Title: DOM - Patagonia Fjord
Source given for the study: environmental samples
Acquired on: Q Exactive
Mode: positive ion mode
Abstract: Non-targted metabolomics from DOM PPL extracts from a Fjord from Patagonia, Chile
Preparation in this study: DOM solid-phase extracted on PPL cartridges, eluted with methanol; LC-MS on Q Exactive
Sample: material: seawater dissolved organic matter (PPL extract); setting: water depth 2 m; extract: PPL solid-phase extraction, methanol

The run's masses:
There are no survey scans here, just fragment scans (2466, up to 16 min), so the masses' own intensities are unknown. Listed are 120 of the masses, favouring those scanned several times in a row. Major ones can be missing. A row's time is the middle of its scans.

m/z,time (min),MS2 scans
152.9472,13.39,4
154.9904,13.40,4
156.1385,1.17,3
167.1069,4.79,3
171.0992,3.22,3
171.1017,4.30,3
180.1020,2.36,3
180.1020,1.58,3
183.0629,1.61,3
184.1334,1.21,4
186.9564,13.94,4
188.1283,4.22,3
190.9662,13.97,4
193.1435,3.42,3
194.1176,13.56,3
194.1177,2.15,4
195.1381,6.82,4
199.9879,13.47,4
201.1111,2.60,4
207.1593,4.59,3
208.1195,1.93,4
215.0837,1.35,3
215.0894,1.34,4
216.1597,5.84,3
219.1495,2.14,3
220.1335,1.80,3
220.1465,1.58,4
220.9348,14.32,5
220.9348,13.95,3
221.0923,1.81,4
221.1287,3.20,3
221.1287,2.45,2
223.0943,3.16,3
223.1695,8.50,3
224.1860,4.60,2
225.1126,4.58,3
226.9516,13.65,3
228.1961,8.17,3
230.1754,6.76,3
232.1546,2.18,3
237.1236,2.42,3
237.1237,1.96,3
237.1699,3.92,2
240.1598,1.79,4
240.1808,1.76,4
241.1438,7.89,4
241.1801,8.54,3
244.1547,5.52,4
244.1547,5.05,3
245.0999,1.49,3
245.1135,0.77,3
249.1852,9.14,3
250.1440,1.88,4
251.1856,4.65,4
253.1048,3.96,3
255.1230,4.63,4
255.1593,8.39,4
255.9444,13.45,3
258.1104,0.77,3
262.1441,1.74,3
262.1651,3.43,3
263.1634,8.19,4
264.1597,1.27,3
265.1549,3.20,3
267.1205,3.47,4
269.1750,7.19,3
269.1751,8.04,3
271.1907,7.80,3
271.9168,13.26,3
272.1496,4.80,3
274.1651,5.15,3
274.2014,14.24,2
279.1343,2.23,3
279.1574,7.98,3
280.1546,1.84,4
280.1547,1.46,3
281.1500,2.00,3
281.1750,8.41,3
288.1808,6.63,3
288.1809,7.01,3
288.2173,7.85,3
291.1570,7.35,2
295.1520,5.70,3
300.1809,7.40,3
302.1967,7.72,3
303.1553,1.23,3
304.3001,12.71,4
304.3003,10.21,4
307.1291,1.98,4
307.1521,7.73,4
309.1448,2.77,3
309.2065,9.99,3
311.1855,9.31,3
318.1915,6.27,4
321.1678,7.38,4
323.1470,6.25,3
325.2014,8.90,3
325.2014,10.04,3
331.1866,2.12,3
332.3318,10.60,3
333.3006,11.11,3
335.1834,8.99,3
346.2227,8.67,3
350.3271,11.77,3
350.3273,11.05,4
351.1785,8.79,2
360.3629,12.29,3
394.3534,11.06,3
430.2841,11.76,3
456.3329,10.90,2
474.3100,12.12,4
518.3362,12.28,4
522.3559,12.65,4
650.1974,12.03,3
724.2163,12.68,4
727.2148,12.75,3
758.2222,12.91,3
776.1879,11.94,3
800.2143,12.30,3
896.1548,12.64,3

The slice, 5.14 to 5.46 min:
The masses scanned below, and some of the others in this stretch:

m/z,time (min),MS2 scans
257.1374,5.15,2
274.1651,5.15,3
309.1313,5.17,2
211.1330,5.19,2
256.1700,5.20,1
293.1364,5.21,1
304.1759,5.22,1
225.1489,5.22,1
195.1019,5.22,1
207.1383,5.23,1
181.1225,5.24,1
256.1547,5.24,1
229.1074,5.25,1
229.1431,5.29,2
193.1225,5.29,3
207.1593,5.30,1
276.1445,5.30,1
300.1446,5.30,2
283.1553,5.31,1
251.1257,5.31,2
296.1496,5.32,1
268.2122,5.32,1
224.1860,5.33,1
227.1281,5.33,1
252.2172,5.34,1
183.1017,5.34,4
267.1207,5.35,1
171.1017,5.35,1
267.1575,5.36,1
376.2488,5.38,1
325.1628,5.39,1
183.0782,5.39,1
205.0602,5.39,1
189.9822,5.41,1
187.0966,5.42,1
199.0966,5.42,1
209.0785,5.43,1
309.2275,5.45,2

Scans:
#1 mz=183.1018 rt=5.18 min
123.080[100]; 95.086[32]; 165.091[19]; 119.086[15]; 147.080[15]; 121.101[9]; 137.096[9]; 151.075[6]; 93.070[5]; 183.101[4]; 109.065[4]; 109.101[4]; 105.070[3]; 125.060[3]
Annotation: Ion C10H15O3+, likely [M+H]+ of C10H14O3; structure open.
Peaks:
- 93.070 C7H9+ (C3H6O3 lost)
- 95.086 C7H11+ (C3H4O3 lost)
- 109.065 C7H9O+ (C3H6O2 lost)
- 109.101 C8H13+ (C2H2O3 lost)
- 119.086 C9H11+ (CH2O2 + H2O lost)
- 137.096 C9H13O+ (CH2O2 lost)
- 147.080 C10H11O+ (2 H2O lost)
- 151.075 C9H11O2+ (CH4O lost)
- 165.091 C10H13O2+ (H2O lost)
- 183.101 C10H15O3+ (precursor)

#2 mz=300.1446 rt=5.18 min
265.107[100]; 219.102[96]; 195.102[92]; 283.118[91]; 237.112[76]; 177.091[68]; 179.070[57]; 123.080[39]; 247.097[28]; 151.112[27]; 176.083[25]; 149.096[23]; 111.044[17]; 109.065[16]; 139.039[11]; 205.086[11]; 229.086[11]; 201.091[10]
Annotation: Ion C14H22NO6+, likely [M+NH4]+ of C14H18O6; structure open.
Peaks:
- 109.065 C7H9O+
- 111.044 C6H7O2+
- 139.039 C7H7O3+
- 149.096 C10H13O+
- 151.112 C10H15O+
- 176.083 C11H12O2+•
- 177.091 C11H13O2+
- 179.070 C10H11O3+
- 195.102 C11H15O3+
- 201.091 C13H13O2+
- 205.086 C12H13O3+
- 219.102 C13H15O3+
- 229.086 C14H13O3+
- 237.112 C13H17O4+ (CH5NO2 lost)
- 247.097 C14H15O4+ (2 H2O + NH3 lost)
- 265.107 C14H17O5+ (H2O + NH3 lost)
- 283.118 C14H19O6+ (NH3 lost)

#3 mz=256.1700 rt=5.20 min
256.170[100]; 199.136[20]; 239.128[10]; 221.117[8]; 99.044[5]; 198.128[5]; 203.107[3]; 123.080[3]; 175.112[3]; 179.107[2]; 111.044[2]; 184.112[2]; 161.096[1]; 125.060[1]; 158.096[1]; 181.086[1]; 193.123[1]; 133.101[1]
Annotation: Tentative composition C17H22NO+.

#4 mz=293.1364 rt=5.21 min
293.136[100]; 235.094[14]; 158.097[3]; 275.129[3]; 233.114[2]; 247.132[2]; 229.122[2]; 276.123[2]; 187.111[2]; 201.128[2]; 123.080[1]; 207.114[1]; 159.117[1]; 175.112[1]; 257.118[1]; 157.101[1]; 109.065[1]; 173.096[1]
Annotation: The ion is C14H22NaO5+. Another ion of the same compound would help confirm this.
Peaks:
- 109.065 C7H9O+
- 157.101 C12H13+
- 159.117 C12H15+
- 173.096 C12H13O+
- 175.112 C12H15O+
- 187.111 C13H15O+
- 201.128 C14H17O+
- 235.094 C11H16NaO4+ (C3H6O lost)
- 293.136 C14H22NaO5+ (precursor)

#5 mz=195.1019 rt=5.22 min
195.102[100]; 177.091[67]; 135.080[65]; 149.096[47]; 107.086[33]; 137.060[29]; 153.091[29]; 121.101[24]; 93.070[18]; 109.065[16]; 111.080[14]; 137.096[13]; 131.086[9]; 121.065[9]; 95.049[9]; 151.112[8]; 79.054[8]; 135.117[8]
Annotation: The ion is C11H15O3+.
Peaks:
- 79.054 C6H7+
- 93.070 C7H9+
- 95.049 C6H7O+
- 107.086 C8H11+ (C3H4O3 lost)
- 109.065 C7H9O+ (C4H6O2 lost)
- 111.080 C7H11O+ (C4H4O2 lost)
- 121.065 C8H9O+ (C3H6O2 lost)
- 131.086 C10H11+ (CH2O2 + H2O lost)
- 135.080 C9H11O+ (C2H4O2 lost)
- 137.060 C8H9O2+ (C3H6O lost)
- 137.096 C9H13O+ (C2H2O2 lost)
- 149.096 C10H13O+ (CH2O2 lost)
- 151.112 C10H15O+ (CO2 lost)
- 153.091 C9H13O2+ (C2H2O lost)
- 177.091 C11H13O2+ (H2O lost)
- 195.102 C11H15O3+ (precursor)

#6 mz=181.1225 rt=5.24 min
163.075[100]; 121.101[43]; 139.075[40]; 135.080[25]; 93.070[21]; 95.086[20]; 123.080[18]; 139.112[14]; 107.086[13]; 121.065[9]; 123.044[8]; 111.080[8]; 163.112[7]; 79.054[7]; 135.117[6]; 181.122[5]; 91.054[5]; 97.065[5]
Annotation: Ion C11H17O2+, likely [M+H]+ of C11H16O2; structure open.
Peaks:
- 79.054 C6H7+
- 91.054 C7H7+ (C4H10O2 lost)
- 93.070 C7H9+ (C4H8O2 lost)
- 95.086 C7H11+ (C4H6O2 lost)
- 97.065 C6H9O+ (C5H8O lost)
- 107.086 C8H11+ (C3H6O2 lost)
- 111.080 C7H11O+ (C4H6O lost)
- 121.065 C8H9O+ (C3H8O lost)
- 123.044 C7H7O2+ (C4H10 lost)
- 135.080 C9H11O+ (C2H6O lost)
- 135.117 C10H15+ (CH2O2 lost)
- 139.075 C8H11O2+ (C3H6 lost)
- 139.112 C9H15O+ (C2H2O lost)
- 163.112 C11H15O+ (H2O lost)
- 181.122 C11H17O2+ (precursor)
Chance of each structure for C11H16O2 [M+H]+:
- Dihydroactinidiolide, CC1(C)CCCC2(C)OC(=O)C=C12: 0.27
- none of these: 0.73

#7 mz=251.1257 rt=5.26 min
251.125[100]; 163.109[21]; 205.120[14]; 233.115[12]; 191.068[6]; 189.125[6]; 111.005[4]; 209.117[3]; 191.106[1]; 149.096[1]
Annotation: Ion C12H20NaO4+, likely [M+Na]+ of C12H20O4; structure open.
Peaks:
- 111.005 C3H4NaO3+
- 149.096 C10H13O+
- 163.109 C9H16NaO+ (C3H4O3 lost)
- 189.125 C11H18NaO+ (CH2O3 lost)
- 191.068 C9H12NaO3+ (C3H8O lost)
- 191.106 C12H15O2+
- 205.120 C11H18NaO2+ (CH2O2 lost)
- 209.117 C12H17O3+
- 233.115 C12H18NaO3+ (H2O lost)
- 251.125 C12H20NaO4+ (precursor)

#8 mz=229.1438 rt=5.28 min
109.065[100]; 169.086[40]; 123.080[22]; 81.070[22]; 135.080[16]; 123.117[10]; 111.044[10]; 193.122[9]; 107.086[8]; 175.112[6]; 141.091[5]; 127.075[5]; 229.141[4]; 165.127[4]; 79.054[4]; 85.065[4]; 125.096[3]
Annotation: Ion C12H21O4+, likely [M+H]+ of C12H20O4; structure open.
Peaks:
- 79.054 C6H7+
- 81.070 C6H9+
- 85.065 C5H9O+
- 107.086 C8H11+
- 109.065 C7H9O+
- 111.044 C6H7O2+
- 123.117 C9H15+
- 127.075 C7H11O2+
- 135.080 C9H11O+
- 141.091 C8H13O2+ (C4H8O2 lost)
- 165.127 C11H17O+ (CH2O2 + H2O lost)
- 169.086 C9H13O3+ (C3H8O lost)
- 175.112 C12H15O+ (3 H2O lost)
- 193.122 C12H17O2+ (2 H2O lost)
- 229.141 C12H21O4+ (precursor)

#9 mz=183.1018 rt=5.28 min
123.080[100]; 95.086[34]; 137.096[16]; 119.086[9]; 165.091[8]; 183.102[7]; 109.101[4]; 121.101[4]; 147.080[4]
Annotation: Ion C10H15O3+, likely [M+H]+ of C10H14O3; structure open.
Peaks:
- 95.086 C7H11+ (C3H4O3 lost)
- 109.101 C8H13+ (C2H2O3 lost)
- 119.086 C9H11+ (CH2O2 + H2O lost)
- 137.096 C9H13O+ (CH2O2 lost)
- 165.091 C10H13O2+ (H2O lost)
- 183.102 C10H15O3+ (precursor)

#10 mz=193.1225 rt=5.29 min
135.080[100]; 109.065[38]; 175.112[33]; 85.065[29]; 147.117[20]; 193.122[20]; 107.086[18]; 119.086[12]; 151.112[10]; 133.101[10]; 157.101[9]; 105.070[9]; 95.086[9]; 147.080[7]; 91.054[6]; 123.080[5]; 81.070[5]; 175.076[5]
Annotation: The ion is C12H17O2+.
Peaks:
- 81.070 C6H9+
- 85.065 C5H9O+
- 91.054 C7H7+
- 95.086 C7H11+ (C5H6O2 lost)
- 105.070 C8H9+ (C4H8O2 lost)
- 107.086 C8H11+ (C4H6O2 lost)
- 109.065 C7H9O+ (C5H8O lost)
- 119.086 C9H11+ (C3H6O2 lost)
- 133.101 C10H13+ (C2H4O2 lost)
- 135.080 C9H11O+ (C3H6O lost)
- 147.080 C10H11O+ (C2H6O lost)
- 147.117 C11H15+ (CH2O2 lost)
- 151.112 C10H15O+ (C2H2O lost)
- 157.101 C12H13+ (2 H2O lost)
- 175.112 C12H15O+ (H2O lost)
- 193.122 C12H17O2+ (precursor)

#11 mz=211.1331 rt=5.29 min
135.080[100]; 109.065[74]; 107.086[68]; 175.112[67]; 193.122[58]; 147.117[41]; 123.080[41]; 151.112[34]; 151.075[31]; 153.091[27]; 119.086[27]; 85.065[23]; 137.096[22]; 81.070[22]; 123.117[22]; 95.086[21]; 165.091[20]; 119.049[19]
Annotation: Ion C12H19O3+, likely [M+H]+ of C12H18O3; structure open.
Peaks:
- 81.070 C6H9+
- 85.065 C5H9O+
- 95.086 C7H11+
- 107.086 C8H11+
- 109.065 C7H9O+
- 119.086 C9H11+ (C3H8O3 lost)
- 123.117 C9H15+ (C3H4O3 lost)
- 135.080 C9H11O+ (C3H8O2 lost)
- 137.096 C9H13O+ (C3H6O2 lost)
- 147.117 C11H15+ (CH2O2 + H2O lost)
- 151.075 C9H11O2+ (C3H8O lost)
- 151.112 C10H15O+ (C2H4O2 lost)
- 153.091 C9H13O2+ (C3H6O lost)
- 165.091 C10H13O2+ (C2H6O lost)
- 175.112 C12H15O+ (2 H2O lost)
- 193.122 C12H17O2+ (H2O lost)

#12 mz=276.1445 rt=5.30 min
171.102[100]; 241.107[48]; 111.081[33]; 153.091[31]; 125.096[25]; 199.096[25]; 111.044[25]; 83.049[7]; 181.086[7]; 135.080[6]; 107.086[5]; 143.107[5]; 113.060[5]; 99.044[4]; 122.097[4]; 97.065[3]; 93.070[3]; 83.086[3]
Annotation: The ion is C12H22NO6+.
Peaks:
- 83.049 C5H7O+
- 99.044 C5H7O2+
- 107.086 C8H11+
- 111.044 C6H7O2+
- 111.081 C7H11O+
- 113.060 C6H9O2+
- 125.096 C8H13O+
- 135.080 C9H11O+
- 143.107 C8H15O2+
- 153.091 C9H13O2+
- 171.102 C9H15O3+
- 181.086 C10H13O3+
- 199.096 C10H15O4+ (C2H7NO2 lost)
- 241.107 C12H17O5+ (H2O + NH3 lost)

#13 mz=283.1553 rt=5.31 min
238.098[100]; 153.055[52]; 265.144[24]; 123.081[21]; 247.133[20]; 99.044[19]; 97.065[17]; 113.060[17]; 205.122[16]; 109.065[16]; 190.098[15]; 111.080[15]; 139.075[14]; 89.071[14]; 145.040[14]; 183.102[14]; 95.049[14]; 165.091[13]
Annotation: Mass differences fit H2O to 265.144, 2 H2O to 247.133, C2H7N to 238.098. Small ions: 165.091 C10H13O2+, 153.055 C8H9O3+, 139.075 C8H11O2+, 113.060 C6H9O2+, 111.080 C7H11O+, 109.065 C7H9O+, 99.044 C5H7O2+, 97.065 C6H9O+, 95.049 C6H7O+.

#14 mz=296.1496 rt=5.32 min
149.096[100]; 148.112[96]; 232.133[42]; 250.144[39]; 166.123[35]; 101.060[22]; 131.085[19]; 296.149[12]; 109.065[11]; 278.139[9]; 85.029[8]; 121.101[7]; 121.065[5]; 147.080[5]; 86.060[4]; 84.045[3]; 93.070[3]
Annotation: Ion C15H22NO5+, likely [M+H]+ of C15H21NO5; structure open.
Peaks:
- 85.029 C4H5O2+
- 101.060 C5H9O2+
- 109.065 C7H9O+
- 121.065 C8H9O+
- 131.085 C10H11+
- 147.080 C10H11O+
- 148.112 C10H14N+
- 149.096 C10H13O+
- 166.123 C10H16NO+
- 232.133 C14H18NO2+ (CH2O2 + H2O lost)
- 250.144 C14H20NO3+ (CH2O2 lost)
- 278.139 C15H20NO4+ (H2O lost)
- 296.149 C15H22NO5+ (precursor)
Chance of each structure for C15H21NO5 [M+H]+:
- CC(NC(CCC(=O)O)C(=O)O)=C1C(=O)CC2C1C2(C)C (in silico): 0.10
- none of these: 0.90

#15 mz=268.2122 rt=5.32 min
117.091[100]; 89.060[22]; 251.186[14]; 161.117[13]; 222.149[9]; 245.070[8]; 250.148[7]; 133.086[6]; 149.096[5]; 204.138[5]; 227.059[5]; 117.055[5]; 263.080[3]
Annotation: Ion C12H30NO5+, likely [M+NH4]+ of C12H26O5; structure open. Class: Organooxygen compounds.
Peaks:
- 89.060 C4H9O2+
- 117.055 C5H9O3+
- 117.091 C6H13O2+
- 133.086 C6H13O3+
- 251.186 C12H27O5+ (NH3 lost)
Chance of each structure for C12H26O5 [M+NH4]+:
- 3,6,9,12,15-Pentaoxaheptadecane, CCOCCOCCOCCOCCOCC: 0.27
- none of these: 0.73

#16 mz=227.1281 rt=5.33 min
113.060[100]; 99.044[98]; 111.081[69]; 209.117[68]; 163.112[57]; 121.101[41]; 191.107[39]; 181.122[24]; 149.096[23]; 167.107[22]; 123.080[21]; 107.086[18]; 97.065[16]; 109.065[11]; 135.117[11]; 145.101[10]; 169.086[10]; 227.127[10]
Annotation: The ion is C12H19O4+.
Peaks:
- 97.065 C6H9O+
- 99.044 C5H7O2+
- 107.086 C8H11+
- 109.065 C7H9O+
- 111.081 C7H11O+
- 113.060 C6H9O2+
- 135.117 C10H15+ (C2H4O4 lost)
- 145.101 C11H13+
- 149.096 C10H13O+ (C2H6O3 lost)
- 163.112 C11H15O+ (CH2O2 + H2O lost)
- 167.107 C10H15O2+ (C2H4O2 lost)
- 169.086 C9H13O3+ (C3H6O lost)
- 181.122 C11H17O2+ (CH2O2 lost)
- 191.107 C12H15O2+ (2 H2O lost)
- 209.117 C12H17O3+ (H2O lost)
- 227.127 C12H19O4+ (precursor)

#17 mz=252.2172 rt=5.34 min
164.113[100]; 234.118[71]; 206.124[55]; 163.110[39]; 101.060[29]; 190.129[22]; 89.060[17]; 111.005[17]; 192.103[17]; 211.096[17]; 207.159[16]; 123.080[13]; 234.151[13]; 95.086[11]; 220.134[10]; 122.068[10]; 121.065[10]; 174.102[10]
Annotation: Mass differences fit C2H7N to 207.159.

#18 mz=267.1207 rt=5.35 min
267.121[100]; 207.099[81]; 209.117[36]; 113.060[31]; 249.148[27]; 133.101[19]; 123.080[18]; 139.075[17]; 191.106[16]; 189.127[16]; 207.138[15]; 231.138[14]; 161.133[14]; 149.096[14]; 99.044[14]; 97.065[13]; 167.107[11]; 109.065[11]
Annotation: The ion is C12H20NaO5+. Another ion of the same compound would help confirm this.
Peaks:
- 97.065 C6H9O+
- 99.044 C5H7O2+
- 109.065 C7H9O+
- 113.060 C6H9O2+
- 133.101 C10H13+
- 139.075 C8H11O2+
- 149.096 C10H13O+
- 167.107 C10H15O2+
- 191.106 C12H15O2+
- 207.099 C10H16NaO3+ (C2H4O2 lost)
- 209.117 C12H17O3+
- 267.121 C12H20NaO5+ (precursor)

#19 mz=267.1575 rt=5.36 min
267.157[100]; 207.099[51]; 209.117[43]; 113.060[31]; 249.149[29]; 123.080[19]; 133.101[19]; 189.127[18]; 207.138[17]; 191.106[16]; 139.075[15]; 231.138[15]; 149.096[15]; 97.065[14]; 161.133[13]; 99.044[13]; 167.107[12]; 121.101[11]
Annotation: Small ions: 167.107 C10H15O2+, 161.133 C12H17+, 149.096 C10H13O+, 133.101 C10H13+, 113.060 C6H9O2+, 99.044 C5H7O2+, 97.065 C6H9O+. Tentative formulas, best first: C13H24NaO4+, score 0.10.

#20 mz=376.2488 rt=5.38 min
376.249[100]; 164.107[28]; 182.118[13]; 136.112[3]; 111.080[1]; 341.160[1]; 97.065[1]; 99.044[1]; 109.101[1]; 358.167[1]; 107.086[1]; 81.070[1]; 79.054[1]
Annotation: The ion is C22H34NO4+.
Peaks:
- 136.112 C9H14N+
- 164.107 C10H14NO+
- 182.118 C10H16NO2+
- 376.249 C22H34NO4+ (precursor)

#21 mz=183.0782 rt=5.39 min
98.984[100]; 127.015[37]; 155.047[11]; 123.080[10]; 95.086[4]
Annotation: [M+H]+ of C6H15O4P: Triethyl phosphate, CCOP(=O)(OCC)OCC. Class: Organic phosphoric acids and derivatives.
Peaks:
- 98.984 H4O4P+ (C6H12 lost)
- 127.015 C2H8O4P+ (C4H8 lost)
- 155.047 C4H12O4P+ (C2H4 lost)
Chance of each structure for C6H15O4P [M+H]+:
- Triethyl phosphate, CCOP(=O)(OCC)OCC: 0.98
- none of these: 0.02

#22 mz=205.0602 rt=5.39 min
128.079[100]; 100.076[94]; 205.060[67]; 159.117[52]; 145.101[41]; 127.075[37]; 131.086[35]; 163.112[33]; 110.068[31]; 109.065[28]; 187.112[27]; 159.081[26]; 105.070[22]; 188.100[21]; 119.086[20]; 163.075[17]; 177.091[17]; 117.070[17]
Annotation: Elutes with scan 21, and the two masses fit one molecule, C6H15O4P, as [M+H]+ there and [M+Na]+ here. So this ion is probably C6H15NaO4P+.

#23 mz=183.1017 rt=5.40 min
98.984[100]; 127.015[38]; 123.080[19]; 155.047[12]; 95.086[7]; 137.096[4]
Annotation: The ion is C10H15O3+. Some main peaks are unassigned, so the spectrum may be mixed.

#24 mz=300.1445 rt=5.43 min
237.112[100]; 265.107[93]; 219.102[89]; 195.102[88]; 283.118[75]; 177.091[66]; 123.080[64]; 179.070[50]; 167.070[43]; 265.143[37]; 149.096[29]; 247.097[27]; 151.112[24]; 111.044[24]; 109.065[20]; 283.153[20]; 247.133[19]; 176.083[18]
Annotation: Ion C14H22NO6+, likely [M+NH4]+ of C14H18O6; structure open.
Peaks:
- 109.065 C7H9O+
- 111.044 C6H7O2+
- 149.096 C10H13O+
- 151.112 C10H15O+
- 167.070 C9H11O3+
- 176.083 C11H12O2+•
- 177.091 C11H13O2+
- 179.070 C10H11O3+
- 195.102 C11H15O3+
- 219.102 C13H15O3+
- 237.112 C13H17O4+ (CH5NO2 lost)
- 247.097 C14H15O4+ (2 H2O + NH3 lost)
- 265.107 C14H17O5+ (H2O + NH3 lost)
- 283.118 C14H19O6+ (NH3 lost)

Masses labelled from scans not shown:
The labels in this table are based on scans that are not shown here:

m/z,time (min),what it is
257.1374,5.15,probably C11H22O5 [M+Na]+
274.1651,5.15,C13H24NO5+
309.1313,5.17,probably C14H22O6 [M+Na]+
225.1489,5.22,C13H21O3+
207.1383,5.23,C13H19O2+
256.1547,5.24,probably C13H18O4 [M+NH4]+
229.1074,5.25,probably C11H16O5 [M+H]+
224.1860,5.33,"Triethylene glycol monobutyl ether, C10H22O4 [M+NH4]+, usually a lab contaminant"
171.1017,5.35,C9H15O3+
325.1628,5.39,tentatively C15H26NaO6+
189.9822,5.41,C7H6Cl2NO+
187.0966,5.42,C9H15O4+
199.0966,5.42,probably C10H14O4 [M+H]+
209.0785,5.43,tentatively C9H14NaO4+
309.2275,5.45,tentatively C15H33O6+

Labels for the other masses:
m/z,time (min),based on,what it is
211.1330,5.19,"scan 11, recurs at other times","probably C12H18O3 [M+H]+ (perhaps background, or a peak's tail)"
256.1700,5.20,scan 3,tentatively C17H22NO+
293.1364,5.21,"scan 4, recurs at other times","probably C14H22NaO5+ (perhaps background, or a peak's tail)"
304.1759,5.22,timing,probably [M+NH4]+ of the molecule that gives 309.1313 (C14H22O6)
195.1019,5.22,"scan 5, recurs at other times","C11H15O3+ (perhaps background, or a peak's tail)"
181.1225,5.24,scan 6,probably C11H16O2 [M+H]+
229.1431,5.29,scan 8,probably C12H20O4 [M+H]+
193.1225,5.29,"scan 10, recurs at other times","C12H17O2+ (perhaps background, or a peak's tail)"
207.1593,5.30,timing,"probably [M+H]+ of the molecule that gives 224.1860 (Triethylene glycol monobutyl ether), usually a lab contaminant"
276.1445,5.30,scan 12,C12H22NO6+
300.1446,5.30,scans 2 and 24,probably C14H18O6 [M+NH4]+
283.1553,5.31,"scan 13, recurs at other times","no label (perhaps background, or a peak's tail)"
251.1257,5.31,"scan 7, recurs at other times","probably C12H20O4 [M+Na]+ (perhaps background, or a peak's tail)"
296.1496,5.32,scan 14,probably C15H21NO5 [M+H]+
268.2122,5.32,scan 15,probably C12H26O5 [M+NH4]+
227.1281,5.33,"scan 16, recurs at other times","C12H19O4+ (perhaps background, or a peak's tail)"
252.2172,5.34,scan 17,no label
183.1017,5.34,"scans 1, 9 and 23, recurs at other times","probably C10H14O3 [M+H]+ (perhaps background, or a peak's tail)"
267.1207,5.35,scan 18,probably C12H20NaO5+
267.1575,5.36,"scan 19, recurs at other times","no label (perhaps background, or a peak's tail)"
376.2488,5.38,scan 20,C22H34NO4+
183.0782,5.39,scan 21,"Triethyl phosphate, C6H15O4P [M+H]+, usually a lab contaminant"
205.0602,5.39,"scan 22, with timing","probably [M+Na]+ of the molecule that gives 183.0782 (Triethyl phosphate), usually a lab contaminant"

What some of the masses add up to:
- At 5.17 min, 2 masses probably come from one molecule, C14H22O6: 309.1313 [M+Na]+ and 304.1759 [M+NH4]+.
- At 5.33 min, 2 masses probably come from one molecule, Triethylene glycol monobutyl ether (C10H22O4), usually a lab contaminant: 224.1860 [M+NH4]+ and 207.1593 [M+H]+.
- At 5.39 min, 2 masses probably come from one molecule, Triethyl phosphate (C6H15O4P), usually a lab contaminant: 183.0782 [M+H]+ and 205.0602 [M+Na]+.